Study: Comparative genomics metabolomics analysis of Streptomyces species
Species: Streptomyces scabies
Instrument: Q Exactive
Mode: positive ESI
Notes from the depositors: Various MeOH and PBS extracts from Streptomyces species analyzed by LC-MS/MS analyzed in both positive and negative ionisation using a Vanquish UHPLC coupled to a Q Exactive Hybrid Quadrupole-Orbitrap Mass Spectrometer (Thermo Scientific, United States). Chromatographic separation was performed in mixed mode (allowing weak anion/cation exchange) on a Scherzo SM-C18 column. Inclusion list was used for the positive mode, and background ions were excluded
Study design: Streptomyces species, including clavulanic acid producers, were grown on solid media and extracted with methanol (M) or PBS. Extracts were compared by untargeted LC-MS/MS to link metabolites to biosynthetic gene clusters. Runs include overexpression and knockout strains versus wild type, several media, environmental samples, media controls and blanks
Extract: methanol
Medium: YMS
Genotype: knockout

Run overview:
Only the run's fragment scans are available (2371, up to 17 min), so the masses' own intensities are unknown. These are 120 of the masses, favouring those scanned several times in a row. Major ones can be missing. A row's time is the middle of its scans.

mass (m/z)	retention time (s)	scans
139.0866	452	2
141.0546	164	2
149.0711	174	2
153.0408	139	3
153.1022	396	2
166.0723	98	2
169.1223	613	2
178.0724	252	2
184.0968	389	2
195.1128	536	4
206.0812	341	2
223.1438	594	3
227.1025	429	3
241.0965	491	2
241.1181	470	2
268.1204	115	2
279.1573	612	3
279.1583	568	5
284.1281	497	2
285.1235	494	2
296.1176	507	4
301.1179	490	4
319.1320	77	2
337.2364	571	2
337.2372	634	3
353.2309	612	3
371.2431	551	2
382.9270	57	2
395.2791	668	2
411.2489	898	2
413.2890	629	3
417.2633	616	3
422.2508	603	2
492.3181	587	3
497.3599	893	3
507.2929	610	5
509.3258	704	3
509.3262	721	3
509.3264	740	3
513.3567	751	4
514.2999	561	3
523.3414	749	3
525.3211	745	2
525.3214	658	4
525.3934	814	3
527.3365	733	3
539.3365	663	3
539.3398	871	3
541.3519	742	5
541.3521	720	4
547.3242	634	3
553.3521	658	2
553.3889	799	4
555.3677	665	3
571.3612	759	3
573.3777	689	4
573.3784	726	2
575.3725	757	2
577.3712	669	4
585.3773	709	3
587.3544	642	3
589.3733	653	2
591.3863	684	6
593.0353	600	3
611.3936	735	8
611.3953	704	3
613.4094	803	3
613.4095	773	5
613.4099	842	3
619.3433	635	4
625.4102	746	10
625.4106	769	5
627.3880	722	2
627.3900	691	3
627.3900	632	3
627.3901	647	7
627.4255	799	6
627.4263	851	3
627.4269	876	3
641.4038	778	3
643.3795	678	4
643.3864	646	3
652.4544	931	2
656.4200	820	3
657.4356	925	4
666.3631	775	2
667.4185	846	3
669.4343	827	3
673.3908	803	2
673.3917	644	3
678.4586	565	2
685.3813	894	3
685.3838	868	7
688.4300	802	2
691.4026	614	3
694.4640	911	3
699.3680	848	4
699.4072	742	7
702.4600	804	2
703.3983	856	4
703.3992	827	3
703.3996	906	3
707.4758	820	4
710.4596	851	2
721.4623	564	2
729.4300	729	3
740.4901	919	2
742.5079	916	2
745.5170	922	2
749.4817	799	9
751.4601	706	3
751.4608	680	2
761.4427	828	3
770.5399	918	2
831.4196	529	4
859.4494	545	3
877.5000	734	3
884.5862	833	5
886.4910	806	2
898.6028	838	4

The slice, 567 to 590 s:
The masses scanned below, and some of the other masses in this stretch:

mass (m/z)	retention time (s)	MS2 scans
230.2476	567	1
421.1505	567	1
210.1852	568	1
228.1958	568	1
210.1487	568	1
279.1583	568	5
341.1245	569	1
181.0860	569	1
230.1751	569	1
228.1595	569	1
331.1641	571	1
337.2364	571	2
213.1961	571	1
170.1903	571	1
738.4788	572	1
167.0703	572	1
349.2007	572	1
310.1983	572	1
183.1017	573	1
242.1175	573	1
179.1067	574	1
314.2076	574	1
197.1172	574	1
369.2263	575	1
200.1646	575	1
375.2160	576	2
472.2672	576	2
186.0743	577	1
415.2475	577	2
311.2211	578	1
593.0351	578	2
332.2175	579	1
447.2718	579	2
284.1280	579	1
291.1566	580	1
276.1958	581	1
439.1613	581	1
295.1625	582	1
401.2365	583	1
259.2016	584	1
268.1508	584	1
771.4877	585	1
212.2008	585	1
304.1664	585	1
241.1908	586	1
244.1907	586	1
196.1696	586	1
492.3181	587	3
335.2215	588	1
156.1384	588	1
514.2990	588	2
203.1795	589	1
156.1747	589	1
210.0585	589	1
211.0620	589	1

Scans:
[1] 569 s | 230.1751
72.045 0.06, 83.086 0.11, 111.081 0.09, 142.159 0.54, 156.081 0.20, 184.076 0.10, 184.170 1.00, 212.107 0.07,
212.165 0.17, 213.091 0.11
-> C12H24NO3+; most likely C12H23NO3 as [M+H]+. No structure assigned. Likely class: Carboxylic acids and derivatives.
Fragment ions:
- 72.045 C3H6NO+
- 83.086 C6H11+
- 111.081 C7H11O+
- 142.159 C9H20N+ (loss of C3H4O3)
- 184.170 C11H22NO+ (loss of CH2O2)
- 212.165 C12H22NO2+ (loss of H2O)

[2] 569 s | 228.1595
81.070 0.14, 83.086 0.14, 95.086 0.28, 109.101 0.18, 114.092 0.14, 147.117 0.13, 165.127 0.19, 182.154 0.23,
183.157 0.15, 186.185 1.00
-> Ion formula C12H22NO3+; adduct and structure open.
Candidates for C12H21NO3 [M+H]+, with the chance of each:
- 0.13 CCCCCC=CCCCNC(=O)C(=O)O (in silico)
- 0.87 not listed
Fragment ions:
- 81.070 C6H9+
- 83.086 C6H11+
- 95.086 C7H11+
- 109.101 C8H13+
- 114.092 C6H12NO+
- 147.117 C11H15+
- 165.127 C11H17O+ (loss of CH5NO2)
- 182.154 C11H20NO+ (loss of CH2O2)

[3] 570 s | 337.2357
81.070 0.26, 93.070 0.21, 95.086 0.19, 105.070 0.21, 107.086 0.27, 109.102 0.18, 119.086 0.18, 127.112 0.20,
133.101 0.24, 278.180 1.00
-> Ion formula probably C20H33O4+.
Fragment ions:
- 81.070 C6H9+
- 93.070 C7H9+
- 95.086 C7H11+
- 105.070 C8H9+
- 107.086 C8H11+
- 109.102 C8H13+
- 119.086 C9H11+
- 127.112 C8H15O+
- 133.101 C10H13+

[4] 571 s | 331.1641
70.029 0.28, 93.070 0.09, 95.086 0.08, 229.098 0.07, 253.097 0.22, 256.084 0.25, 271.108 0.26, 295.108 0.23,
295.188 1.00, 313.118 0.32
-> Neutral losses: HCl to 295.188. Small ions: 95.086 C7H11+, 93.070 C7H9+.

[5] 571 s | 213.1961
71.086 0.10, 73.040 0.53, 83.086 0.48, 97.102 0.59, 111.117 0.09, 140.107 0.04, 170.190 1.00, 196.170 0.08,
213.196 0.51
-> C12H25N2O+; most likely C12H24N2O as [M+H]+. No structure assigned.
Candidates for C12H24N2O [M+H]+, with the chance of each:
- 0.17 C=CCCCCCCCCCNC(N)=O (in silico)
- 0.83 not listed
Fragment ions:
- 71.086 C5H11+
- 73.040 C2H5N2O+
- 83.086 C6H11+
- 97.102 C7H13+
- 111.117 C8H15+
- 140.107 C8H14NO+ (loss of C4H11N)
- 170.190 C11H24N+ (loss of HNCO)
- 196.170 C12H22NO+ (loss of NH3)
- 213.196 C12H25N2O+ (precursor)

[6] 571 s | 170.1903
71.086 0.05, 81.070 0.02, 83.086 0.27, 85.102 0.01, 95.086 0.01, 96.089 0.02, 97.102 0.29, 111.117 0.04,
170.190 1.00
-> Ion formula C11H24N+; adduct and structure open. May be an in-source fragment.
Fragment ions:
- 71.086 C5H11+ (loss of C6H13N)
- 81.070 C6H9+
- 83.086 C6H11+ (loss of C5H13N)
- 85.102 C6H13+ (loss of C5H11N)
- 97.102 C7H13+ (loss of C4H11N)
- 111.117 C8H15+ (loss of C3H9N)
- 170.190 C11H24N+ (precursor)

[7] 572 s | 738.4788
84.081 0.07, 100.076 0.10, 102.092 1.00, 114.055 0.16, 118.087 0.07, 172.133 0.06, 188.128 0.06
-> Ranked ion formulas (unconfirmed): C40H68NO11+, score 0.76. Under C40H68NO11+: peaks explained: 188.128 C9H18NO3+, 172.133 C9H18NO2+, 118.087 C5H12NO2+, 114.055 C5H8NO2+, 102.092 C5H12NO+, 100.076 C5H10NO+, 84.081 C5H10N+.

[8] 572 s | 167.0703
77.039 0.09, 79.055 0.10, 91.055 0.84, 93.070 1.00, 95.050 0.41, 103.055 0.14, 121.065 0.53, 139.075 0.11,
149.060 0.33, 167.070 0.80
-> Ion formula C9H11O3+; adduct and structure open.
Fragment ions:
- 77.039 C6H5+ (loss of C3H6O3)
- 79.055 C6H7+ (loss of C3H4O3)
- 91.055 C7H7+ (loss of C2H4O3)
- 93.070 C7H9+ (loss of C2H2O3)
- 95.050 C6H7O+ (loss of C3H4O2)
- 103.055 C8H7+ (loss of CH2O2 + H2O)
- 121.065 C8H9O+ (loss of CH2O2)
- 139.075 C8H11O2+ (loss of CO)
- 149.060 C9H9O2+ (loss of H2O)
- 167.070 C9H11O3+ (precursor)

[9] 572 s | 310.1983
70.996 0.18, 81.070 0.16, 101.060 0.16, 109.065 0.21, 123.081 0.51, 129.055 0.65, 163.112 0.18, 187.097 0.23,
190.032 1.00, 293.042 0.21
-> Small ions: 129.055 C6H9O3+, 109.065 C7H9O+, 101.060 C5H9O2+, 81.070 C6H9+.

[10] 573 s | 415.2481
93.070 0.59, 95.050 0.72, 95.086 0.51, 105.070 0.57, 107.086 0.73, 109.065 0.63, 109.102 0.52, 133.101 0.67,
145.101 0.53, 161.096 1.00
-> Ion formula C25H35O5+; adduct and structure open.
Fragment ions:
- 93.070 C7H9+
- 95.050 C6H7O+
- 95.086 C7H11+
- 105.070 C8H9+
- 107.086 C8H11+
- 109.065 C7H9O+
- 109.102 C8H13+
- 133.101 C10H13+
- 145.101 C11H13+
- 161.096 C11H13O+

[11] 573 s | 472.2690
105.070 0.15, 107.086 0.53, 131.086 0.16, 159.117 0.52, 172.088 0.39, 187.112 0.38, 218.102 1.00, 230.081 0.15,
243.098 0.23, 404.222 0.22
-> Ion formula C27H38NO6+; adduct and structure open.
Fragment ions:
- 105.070 C8H9+
- 107.086 C8H11+
- 131.086 C10H11+
- 159.117 C12H15+
- 172.088 C12H12O+•
- 187.112 C13H15O+
- 218.102 C9H16NO5+
- 230.081 C13H12NO3+
- 404.222 C26H30NO3+

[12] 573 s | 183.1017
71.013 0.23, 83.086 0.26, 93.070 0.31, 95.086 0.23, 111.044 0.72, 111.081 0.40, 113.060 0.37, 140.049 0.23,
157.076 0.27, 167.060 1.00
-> Ion formula C10H15O3+; adduct and structure open.
Fragment ions:
- 71.013 C3H3O2+
- 83.086 C6H11+
- 93.070 C7H9+ (loss of C3H6O3)
- 95.086 C7H11+ (loss of C3H4O3)
- 111.044 C6H7O2+ (loss of C4H8O)
- 111.081 C7H11O+ (loss of C3H4O2)
- 113.060 C6H9O2+ (loss of C4H6O)

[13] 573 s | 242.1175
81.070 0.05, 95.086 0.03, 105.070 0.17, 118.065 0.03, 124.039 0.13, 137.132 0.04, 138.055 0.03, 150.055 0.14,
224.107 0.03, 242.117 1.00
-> Ion formula C15H16NO2+; adduct and structure open.
Fragment ions:
- 81.070 C6H9+
- 95.086 C7H11+
- 105.070 C8H9+
- 118.065 C8H8N+
- 124.039 C6H6NO2+
- 138.055 C7H8NO2+
- 150.055 C8H8NO2+ (loss of C7H8)
- 224.107 C15H14NO+ (loss of H2O)
- 242.117 C15H16NO2+ (precursor)

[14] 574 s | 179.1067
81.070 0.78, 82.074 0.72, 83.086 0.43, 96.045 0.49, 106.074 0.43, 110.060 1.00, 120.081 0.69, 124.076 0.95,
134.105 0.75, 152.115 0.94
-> Small ions: 124.076 C7H10NO+, 120.081 C8H10N+, 110.060 C6H8NO+, 83.086 C6H11+, 81.070 C6H9+. Possible markers: 120.081 (phenylalanine immonium).

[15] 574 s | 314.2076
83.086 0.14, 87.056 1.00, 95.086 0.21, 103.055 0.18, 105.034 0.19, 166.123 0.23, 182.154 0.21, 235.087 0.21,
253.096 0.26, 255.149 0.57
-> Ion formula probably C15H28N3O4+.
Fragment ions:
- 83.086 C6H11+
- 87.056 C3H7N2O+
- 95.086 C7H11+
- 103.055 C8H7+
- 105.034 C7H5O+
- 166.123 C10H16NO+
- 182.154 C11H20NO+

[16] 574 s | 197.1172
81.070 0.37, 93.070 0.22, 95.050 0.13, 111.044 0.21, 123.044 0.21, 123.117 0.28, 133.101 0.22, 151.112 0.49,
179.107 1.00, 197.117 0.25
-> C11H17O3+; most likely C11H16O3 as [M+H]+. No structure assigned.
Fragment ions:
- 81.070 C6H9+
- 93.070 C7H9+
- 95.050 C6H7O+
- 111.044 C6H7O2+ (loss of C5H10O)
- 123.044 C7H7O2+ (loss of C4H10O)
- 123.117 C9H15+ (loss of C2H2O3)
- 133.101 C10H13+ (loss of CH2O2 + H2O)
- 151.112 C10H15O+ (loss of CH2O2)
- 179.107 C11H15O2+ (loss of H2O)
- 197.117 C11H17O3+ (precursor)

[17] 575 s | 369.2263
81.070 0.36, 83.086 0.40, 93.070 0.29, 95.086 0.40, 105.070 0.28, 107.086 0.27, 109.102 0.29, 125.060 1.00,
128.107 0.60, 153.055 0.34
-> Small ions: 153.055 C8H9O3+, 128.107 C7H14NO+, 125.060 C7H9O2+, 109.102 C8H13+, 107.086 C8H11+, 105.070 C8H9+, 95.086 C7H11+, 93.070 C7H9+, 83.086 C6H11+, 81.070 C6H9+.

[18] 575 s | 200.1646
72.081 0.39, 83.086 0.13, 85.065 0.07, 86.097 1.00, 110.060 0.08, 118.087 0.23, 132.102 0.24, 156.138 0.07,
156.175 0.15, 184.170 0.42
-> C11H22NO2+; most likely C11H21NO2 as [M+H]+. No structure assigned.
Fragment ions:
- 72.081 C4H10N+
- 83.086 C6H11+
- 85.065 C5H9O+
- 86.097 C5H12N+
- 110.060 C6H8NO+
- 118.087 C5H12NO2+ (loss of C6H10)
- 132.102 C6H14NO2+ (loss of C5H8)
- 156.138 C9H18NO+ (loss of C2H4O)
- 156.175 C10H22N+ (loss of CO2)

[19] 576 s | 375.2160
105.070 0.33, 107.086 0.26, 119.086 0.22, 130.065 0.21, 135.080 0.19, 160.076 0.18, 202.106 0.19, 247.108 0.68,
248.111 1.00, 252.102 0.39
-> Ion formula probably C22H31O5+. Much of the strong signal is not assigned to this ion.

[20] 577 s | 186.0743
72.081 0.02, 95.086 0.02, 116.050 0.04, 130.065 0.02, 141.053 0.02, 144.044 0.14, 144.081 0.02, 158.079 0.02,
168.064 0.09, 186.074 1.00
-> Neutral losses: H2O to 168.064, CO to 158.079, CH3NO to 141.053.

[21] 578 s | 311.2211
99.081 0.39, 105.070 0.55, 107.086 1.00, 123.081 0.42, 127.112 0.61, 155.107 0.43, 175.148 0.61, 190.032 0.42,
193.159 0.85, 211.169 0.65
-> Ion formula C18H31O4+; adduct and structure open.
Fragment ions:
- 99.081 C6H11O+
- 105.070 C8H9+
- 107.086 C8H11+
- 123.081 C8H11O+
- 127.112 C8H15O+
- 155.107 C9H15O2+
- 175.148 C13H19+
- 193.159 C13H21O+
- 211.169 C13H23O2+

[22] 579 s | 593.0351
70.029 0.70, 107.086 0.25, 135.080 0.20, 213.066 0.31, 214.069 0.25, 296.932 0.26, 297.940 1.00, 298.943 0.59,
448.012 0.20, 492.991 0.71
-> Small ions: 107.086 C8H11+.

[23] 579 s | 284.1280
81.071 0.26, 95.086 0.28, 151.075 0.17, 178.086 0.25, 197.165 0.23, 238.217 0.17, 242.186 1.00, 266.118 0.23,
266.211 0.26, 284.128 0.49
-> Ion formula probably C17H18NO3+.
Candidates for C17H17NO3 [M+H]+, with the chance of each:
- 0.14 Coumarin 334, CC(=O)c1cc2cc3c4c(c2oc1=O)CCCN4CCC3
- 0.86 not listed
Fragment ions:
- 81.071 C6H9+
- 95.086 C7H11+
- 151.075 C9H11O2+
- 178.086 C10H12NO2+
- 266.118 C17H16NO2+ (loss of H2O)
- 284.128 C17H18NO3+ (precursor)

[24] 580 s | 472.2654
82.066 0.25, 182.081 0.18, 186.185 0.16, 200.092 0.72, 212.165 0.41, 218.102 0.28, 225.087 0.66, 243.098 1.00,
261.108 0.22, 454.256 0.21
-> Ion formula probably C22H38N3O8+.
Fragment ions:
- 82.066 C5H8N+
- 182.081 C9H12NO3+
- 186.185 C11H24NO+
- 200.092 C9H14NO4+
- 212.165 C12H22NO2+
- 218.102 C9H16NO5+
- 225.087 C10H13N2O4+
- 243.098 C10H15N2O5+
- 261.108 C10H17N2O6+
- 454.256 C22H36N3O7+ (loss of H2O)

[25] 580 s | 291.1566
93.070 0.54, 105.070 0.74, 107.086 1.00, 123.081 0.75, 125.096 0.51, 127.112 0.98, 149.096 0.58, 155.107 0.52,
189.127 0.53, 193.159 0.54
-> C15H24NaO4+; most likely C15H24O4 as [M+Na]+. No structure assigned. A better scan would help confirm this.
Fragment ions:
- 93.070 C7H9+
- 105.070 C8H9+
- 107.086 C8H11+
- 123.081 C8H11O+
- 125.096 C8H13O+
- 127.112 C8H15O+
- 149.096 C10H13O+
- 155.107 C9H15O2+
- 189.127 C13H17O+
- 193.159 C13H21O+ (loss of C2H3NaO3)

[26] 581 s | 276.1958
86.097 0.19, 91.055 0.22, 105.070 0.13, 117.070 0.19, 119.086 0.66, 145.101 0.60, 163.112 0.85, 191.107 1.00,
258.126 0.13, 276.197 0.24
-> Ion formula C17H26NO2+; adduct and structure open.
Fragment ions:
- 86.097 C5H12N+
- 91.055 C7H7+
- 105.070 C8H9+
- 117.070 C9H9+
- 119.086 C9H11+
- 145.101 C11H13+
- 163.112 C11H15O+
- 191.107 C12H15O2+ (loss of C5H11N)
- 276.197 C17H26NO2+ (precursor)

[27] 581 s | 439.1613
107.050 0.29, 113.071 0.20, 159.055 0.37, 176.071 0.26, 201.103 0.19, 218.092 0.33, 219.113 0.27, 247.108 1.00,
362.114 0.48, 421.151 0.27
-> [M+H]+ of C22H22N4O6; a weak lead is O-thaxtomin A, CN1C(=O)C(O)(Cc2ccccc2O)N(C)C(=O)C1Cc1c[nH]c2cccc([N+](=O)[O-])c12 or something close to it. Likely class: Carboxylic acids and derivatives.
Fragment ions:
- 107.050 C7H7O+
- 113.071 C5H9N2O+
- 159.055 C9H7N2O+
- 176.071 C10H10NO2+
- 201.103 C12H13N2O+
- 218.092 C11H12N3O2+
- 219.113 C12H15N2O2+
- 247.108 C13H15N2O3+
- 362.114 C20H16N3O4+ (loss of C2H7NO2)
- 421.151 C22H21N4O5+ (loss of H2O)

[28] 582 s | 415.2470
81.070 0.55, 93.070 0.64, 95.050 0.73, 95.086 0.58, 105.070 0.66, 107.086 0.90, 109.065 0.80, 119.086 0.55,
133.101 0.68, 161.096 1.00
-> Ion formula C25H35O5+; adduct and structure open.
Fragment ions:
- 81.070 C6H9+
- 93.070 C7H9+
- 95.050 C6H7O+
- 95.086 C7H11+
- 105.070 C8H9+
- 107.086 C8H11+
- 109.065 C7H9O+
- 119.086 C9H11+
- 133.101 C10H13+
- 161.096 C11H13O+

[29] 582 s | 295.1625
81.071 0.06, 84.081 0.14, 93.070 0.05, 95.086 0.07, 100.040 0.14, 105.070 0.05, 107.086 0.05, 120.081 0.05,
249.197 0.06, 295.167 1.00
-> Small ions: 107.086 C8H11+, 100.040 C4H6NO2+, 95.086 C7H11+, 93.070 C7H9+, 84.081 C5H10N+. Possible markers: 84.081 (lysine or pipecolate immonium).

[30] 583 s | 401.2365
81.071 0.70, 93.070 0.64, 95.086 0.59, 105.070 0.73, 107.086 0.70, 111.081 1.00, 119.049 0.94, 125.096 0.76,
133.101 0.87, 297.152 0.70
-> Small ions: 133.101 C10H13+, 125.096 C8H13O+, 111.081 C7H11O+, 107.086 C8H11+, 105.070 C8H9+, 95.086 C7H11+, 93.070 C7H9+, 81.071 C6H9+. Ranked ion formulas (unconfirmed): C22H33N4OS+, score 0.11.

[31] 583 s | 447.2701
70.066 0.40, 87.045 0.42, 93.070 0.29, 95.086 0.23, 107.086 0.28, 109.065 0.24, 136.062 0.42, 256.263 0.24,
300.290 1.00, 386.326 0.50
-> Small ions: 136.062 C5H6N5+, 109.065 C7H9O+, 107.086 C8H11+, 95.086 C7H11+, 93.070 C7H9+, 87.045 C4H7O2+. Possible markers: 136.062 (protonated adenine).

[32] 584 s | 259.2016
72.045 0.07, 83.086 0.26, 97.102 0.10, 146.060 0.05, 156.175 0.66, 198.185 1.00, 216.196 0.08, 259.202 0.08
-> C13H27N2O3+; most likely C13H26N2O3 as [M+H]+. No structure assigned.
Fragment ions:
- 72.045 C3H6NO+
- 83.086 C6H11+
- 97.102 C7H13+
- 156.175 C10H22N+
- 198.185 C12H24NO+ (loss of CH3NO2)
- 216.196 C12H26NO2+ (loss of HNCO)
- 259.202 C13H27N2O3+ (precursor)

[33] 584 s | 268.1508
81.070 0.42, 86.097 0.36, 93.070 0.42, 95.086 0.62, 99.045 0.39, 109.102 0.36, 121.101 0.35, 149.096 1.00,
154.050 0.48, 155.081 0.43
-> Small ions: 109.102 C8H13+, 99.045 C5H7O2+, 95.086 C7H11+, 86.097 C5H12N+, 81.070 C6H9+. Possible markers: 86.097 (leucine or isoleucine immonium).

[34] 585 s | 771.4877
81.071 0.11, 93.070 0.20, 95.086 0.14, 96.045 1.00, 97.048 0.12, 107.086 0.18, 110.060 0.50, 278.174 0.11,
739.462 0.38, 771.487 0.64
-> Neutral losses: CH4O to 739.462. Small ions: 110.060 C6H8NO+, 107.086 C8H11+, 96.045 C5H6NO+, 95.086 C7H11+, 93.070 C7H9+.

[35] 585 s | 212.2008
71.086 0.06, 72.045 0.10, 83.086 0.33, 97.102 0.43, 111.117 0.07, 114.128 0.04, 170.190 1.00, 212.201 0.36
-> C13H26NO+; most likely C13H25NO as [M+H]+. No structure assigned.
Candidates for C13H25NO [M+H]+, with the chance of each:
- 0.45 N-undec-10-enylacetamide, C=CCCCCCCCCCNC(C)=O
- 0.55 not listed
Fragment ions:
- 71.086 C5H11+
- 72.045 C3H6NO+
- 83.086 C6H11+
- 97.102 C7H13+
- 111.117 C8H15+
- 114.128 C7H16N+ (loss of C6H10O)
- 170.190 C11H24N+ (loss of C2H2O)
- 212.201 C13H26NO+ (precursor)

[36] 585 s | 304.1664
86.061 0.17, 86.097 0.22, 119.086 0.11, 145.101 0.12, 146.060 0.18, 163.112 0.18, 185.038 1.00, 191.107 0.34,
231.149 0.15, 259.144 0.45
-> C16H22N3O3+; most likely C16H21N3O3 as [M+H]+. No structure assigned. Likely class: Carboxylic acids and derivatives. A better scan would help confirm this.
Fragment ions:
- 86.061 C4H8NO+
- 86.097 C5H12N+
- 119.086 C9H11+
- 145.101 C11H13+
- 146.060 C9H8NO+
- 163.112 C11H15O+
- 191.107 C12H15O2+
- 231.149 C14H19N2O+ (loss of C2H3NO2)
- 259.144 C15H19N2O2+ (loss of CH3NO)

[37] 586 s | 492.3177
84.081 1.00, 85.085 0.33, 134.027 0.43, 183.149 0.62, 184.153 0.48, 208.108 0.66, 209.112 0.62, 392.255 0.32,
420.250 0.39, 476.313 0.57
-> Small ions: 84.081 C5H10N+. Possible markers: 84.081 (lysine or pipecolate immonium).

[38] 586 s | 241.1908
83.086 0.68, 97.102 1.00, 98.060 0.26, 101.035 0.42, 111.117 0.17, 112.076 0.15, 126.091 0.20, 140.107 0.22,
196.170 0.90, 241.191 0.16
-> C13H25N2O2+; most likely C13H24N2O2 as [M+H]+. No structure assigned. Likely class: Carboxylic acids and derivatives.
Candidates for C13H24N2O2 [M+H]+, with the chance of each:
- 0.11 C=CCCCCCCCCCNC(=O)C(N)=O (in silico)
- 0.89 not listed
Fragment ions:
- 83.086 C6H11+
- 97.102 C7H13+
- 98.060 C5H8NO+
- 101.035 C3H5N2O2+
- 111.117 C8H15+
- 112.076 C6H10NO+
- 126.091 C7H12NO+
- 140.107 C8H14NO+
- 196.170 C12H22NO+ (loss of CH3NO)
- 241.191 C13H25N2O2+ (precursor)

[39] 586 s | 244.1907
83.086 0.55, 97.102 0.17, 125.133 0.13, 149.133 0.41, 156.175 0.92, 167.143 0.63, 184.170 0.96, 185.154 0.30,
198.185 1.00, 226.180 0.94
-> C13H26NO3+; most likely C13H25NO3 as [M+H]+. No structure assigned.
Fragment ions:
- 83.086 C6H11+
- 97.102 C7H13+
- 125.133 C9H17+
- 149.133 C11H17+
- 156.175 C10H22N+ (loss of C3H4O3)
- 167.143 C11H19O+ (loss of C2H7NO2)
- 184.170 C11H22NO+ (loss of C2H4O2)
- 185.154 C11H21O2+ (loss of C2H5NO)
- 198.185 C12H24NO+ (loss of CH2O2)
- 226.180 C13H24NO2+ (loss of H2O)

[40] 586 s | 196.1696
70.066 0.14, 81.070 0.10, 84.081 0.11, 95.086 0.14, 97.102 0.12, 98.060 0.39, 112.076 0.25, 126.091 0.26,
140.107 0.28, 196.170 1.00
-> Ion formula C12H22NO+; adduct and structure open.
Fragment ions:
- 70.066 C4H8N+
- 81.070 C6H9+
- 84.081 C5H10N+
- 95.086 C7H11+
- 97.102 C7H13+ (loss of C5H9NO)
- 98.060 C5H8NO+ (loss of C7H14)
- 112.076 C6H10NO+ (loss of C6H12)
- 126.091 C7H12NO+ (loss of C5H10)
- 140.107 C8H14NO+ (loss of C4H8)
- 196.170 C12H22NO+ (precursor)

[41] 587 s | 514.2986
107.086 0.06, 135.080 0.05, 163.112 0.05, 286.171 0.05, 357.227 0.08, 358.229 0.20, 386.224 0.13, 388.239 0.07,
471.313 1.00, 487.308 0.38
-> Small ions: 163.112 C11H15O+, 107.086 C8H11+.

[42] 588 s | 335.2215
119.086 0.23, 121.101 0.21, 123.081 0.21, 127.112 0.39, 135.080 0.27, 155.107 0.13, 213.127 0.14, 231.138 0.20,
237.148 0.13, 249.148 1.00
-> Ion formula C20H31O4+; adduct and structure open.
Fragment ions:
- 119.086 C9H11+
- 121.101 C9H13+
- 123.081 C8H11O+
- 127.112 C8H15O+
- 135.080 C9H11O+
- 155.107 C9H15O2+
- 231.138 C15H19O2+
- 237.148 C14H21O3+ (loss of C6H10O)
- 249.148 C15H21O3+ (loss of C5H10O)

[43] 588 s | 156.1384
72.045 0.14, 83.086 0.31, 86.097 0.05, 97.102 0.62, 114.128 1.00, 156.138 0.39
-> C9H18NO+; most likely C9H17NO as [M+H]+. No structure assigned.
Candidates for C9H17NO [M+H]+, with the chance of each:
- 0.17 CCC=CCCCNC(C)=O (in silico)
- 0.83 not listed
Fragment ions:
- 72.045 C3H6NO+ (loss of C6H12)
- 83.086 C6H11+ (loss of C3H7NO)
- 86.097 C5H12N+ (loss of C4H6O)
- 97.102 C7H13+ (loss of C2H5NO)
- 114.128 C7H16N+ (loss of C2H2O)
- 156.138 C9H18NO+ (precursor)

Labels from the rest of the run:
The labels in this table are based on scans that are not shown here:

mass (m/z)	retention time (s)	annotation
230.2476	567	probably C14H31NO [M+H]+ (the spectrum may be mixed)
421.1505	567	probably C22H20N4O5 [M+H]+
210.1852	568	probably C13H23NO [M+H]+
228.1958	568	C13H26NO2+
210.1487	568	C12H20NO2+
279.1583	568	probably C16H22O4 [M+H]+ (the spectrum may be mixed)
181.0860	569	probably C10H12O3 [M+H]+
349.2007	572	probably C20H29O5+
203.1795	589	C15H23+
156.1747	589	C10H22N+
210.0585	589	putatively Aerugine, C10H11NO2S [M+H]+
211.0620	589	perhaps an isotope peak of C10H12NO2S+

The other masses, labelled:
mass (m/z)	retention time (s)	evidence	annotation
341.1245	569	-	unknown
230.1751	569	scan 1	probably C12H23NO3 [M+H]+
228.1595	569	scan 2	C12H22NO3+
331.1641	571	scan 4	unknown
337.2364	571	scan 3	tentatively C20H33O4+
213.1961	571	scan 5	probably C12H24N2O [M+H]+
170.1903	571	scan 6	C11H24N+
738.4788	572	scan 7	unknown
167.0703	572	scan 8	C9H11O3+
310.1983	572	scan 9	unknown
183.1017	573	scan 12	C10H15O3+
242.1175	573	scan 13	C15H16NO2+
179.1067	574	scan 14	unknown
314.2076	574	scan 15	tentatively C15H28N3O4+
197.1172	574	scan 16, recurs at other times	probably C11H16O3 [M+H]+ (perhaps background, or a peak's tail)
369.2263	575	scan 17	unknown
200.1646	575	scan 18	probably C11H21NO2 [M+H]+
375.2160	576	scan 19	tentatively C22H31O5+ (the spectrum may be mixed)
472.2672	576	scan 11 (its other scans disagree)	C27H38NO6+
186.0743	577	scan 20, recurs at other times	unknown (perhaps background, or a peak's tail)
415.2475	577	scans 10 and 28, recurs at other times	C25H35O5+ (perhaps background, or a peak's tail)
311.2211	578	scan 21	C18H31O4+
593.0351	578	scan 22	unknown
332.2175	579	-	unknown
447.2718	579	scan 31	unknown
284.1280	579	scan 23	tentatively C17H18NO3+
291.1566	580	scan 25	probably C15H24O4 [M+Na]+
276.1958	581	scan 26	C17H26NO2+
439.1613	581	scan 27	tentatively O-thaxtomin A or an isomer, C22H22N4O6 [M+H]+
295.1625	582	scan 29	unknown
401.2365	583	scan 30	unknown
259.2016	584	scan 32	probably C13H26N2O3 [M+H]+
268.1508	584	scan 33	unknown
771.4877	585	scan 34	unknown
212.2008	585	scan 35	probably C13H25NO [M+H]+
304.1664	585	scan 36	probably C16H21N3O3 [M+H]+
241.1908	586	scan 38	probably C13H24N2O2 [M+H]+
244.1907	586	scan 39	probably C13H25NO3 [M+H]+
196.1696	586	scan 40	C12H22NO+
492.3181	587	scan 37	unknown
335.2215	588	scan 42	C20H31O4+
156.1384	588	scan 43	probably C9H17NO [M+H]+
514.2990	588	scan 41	unknown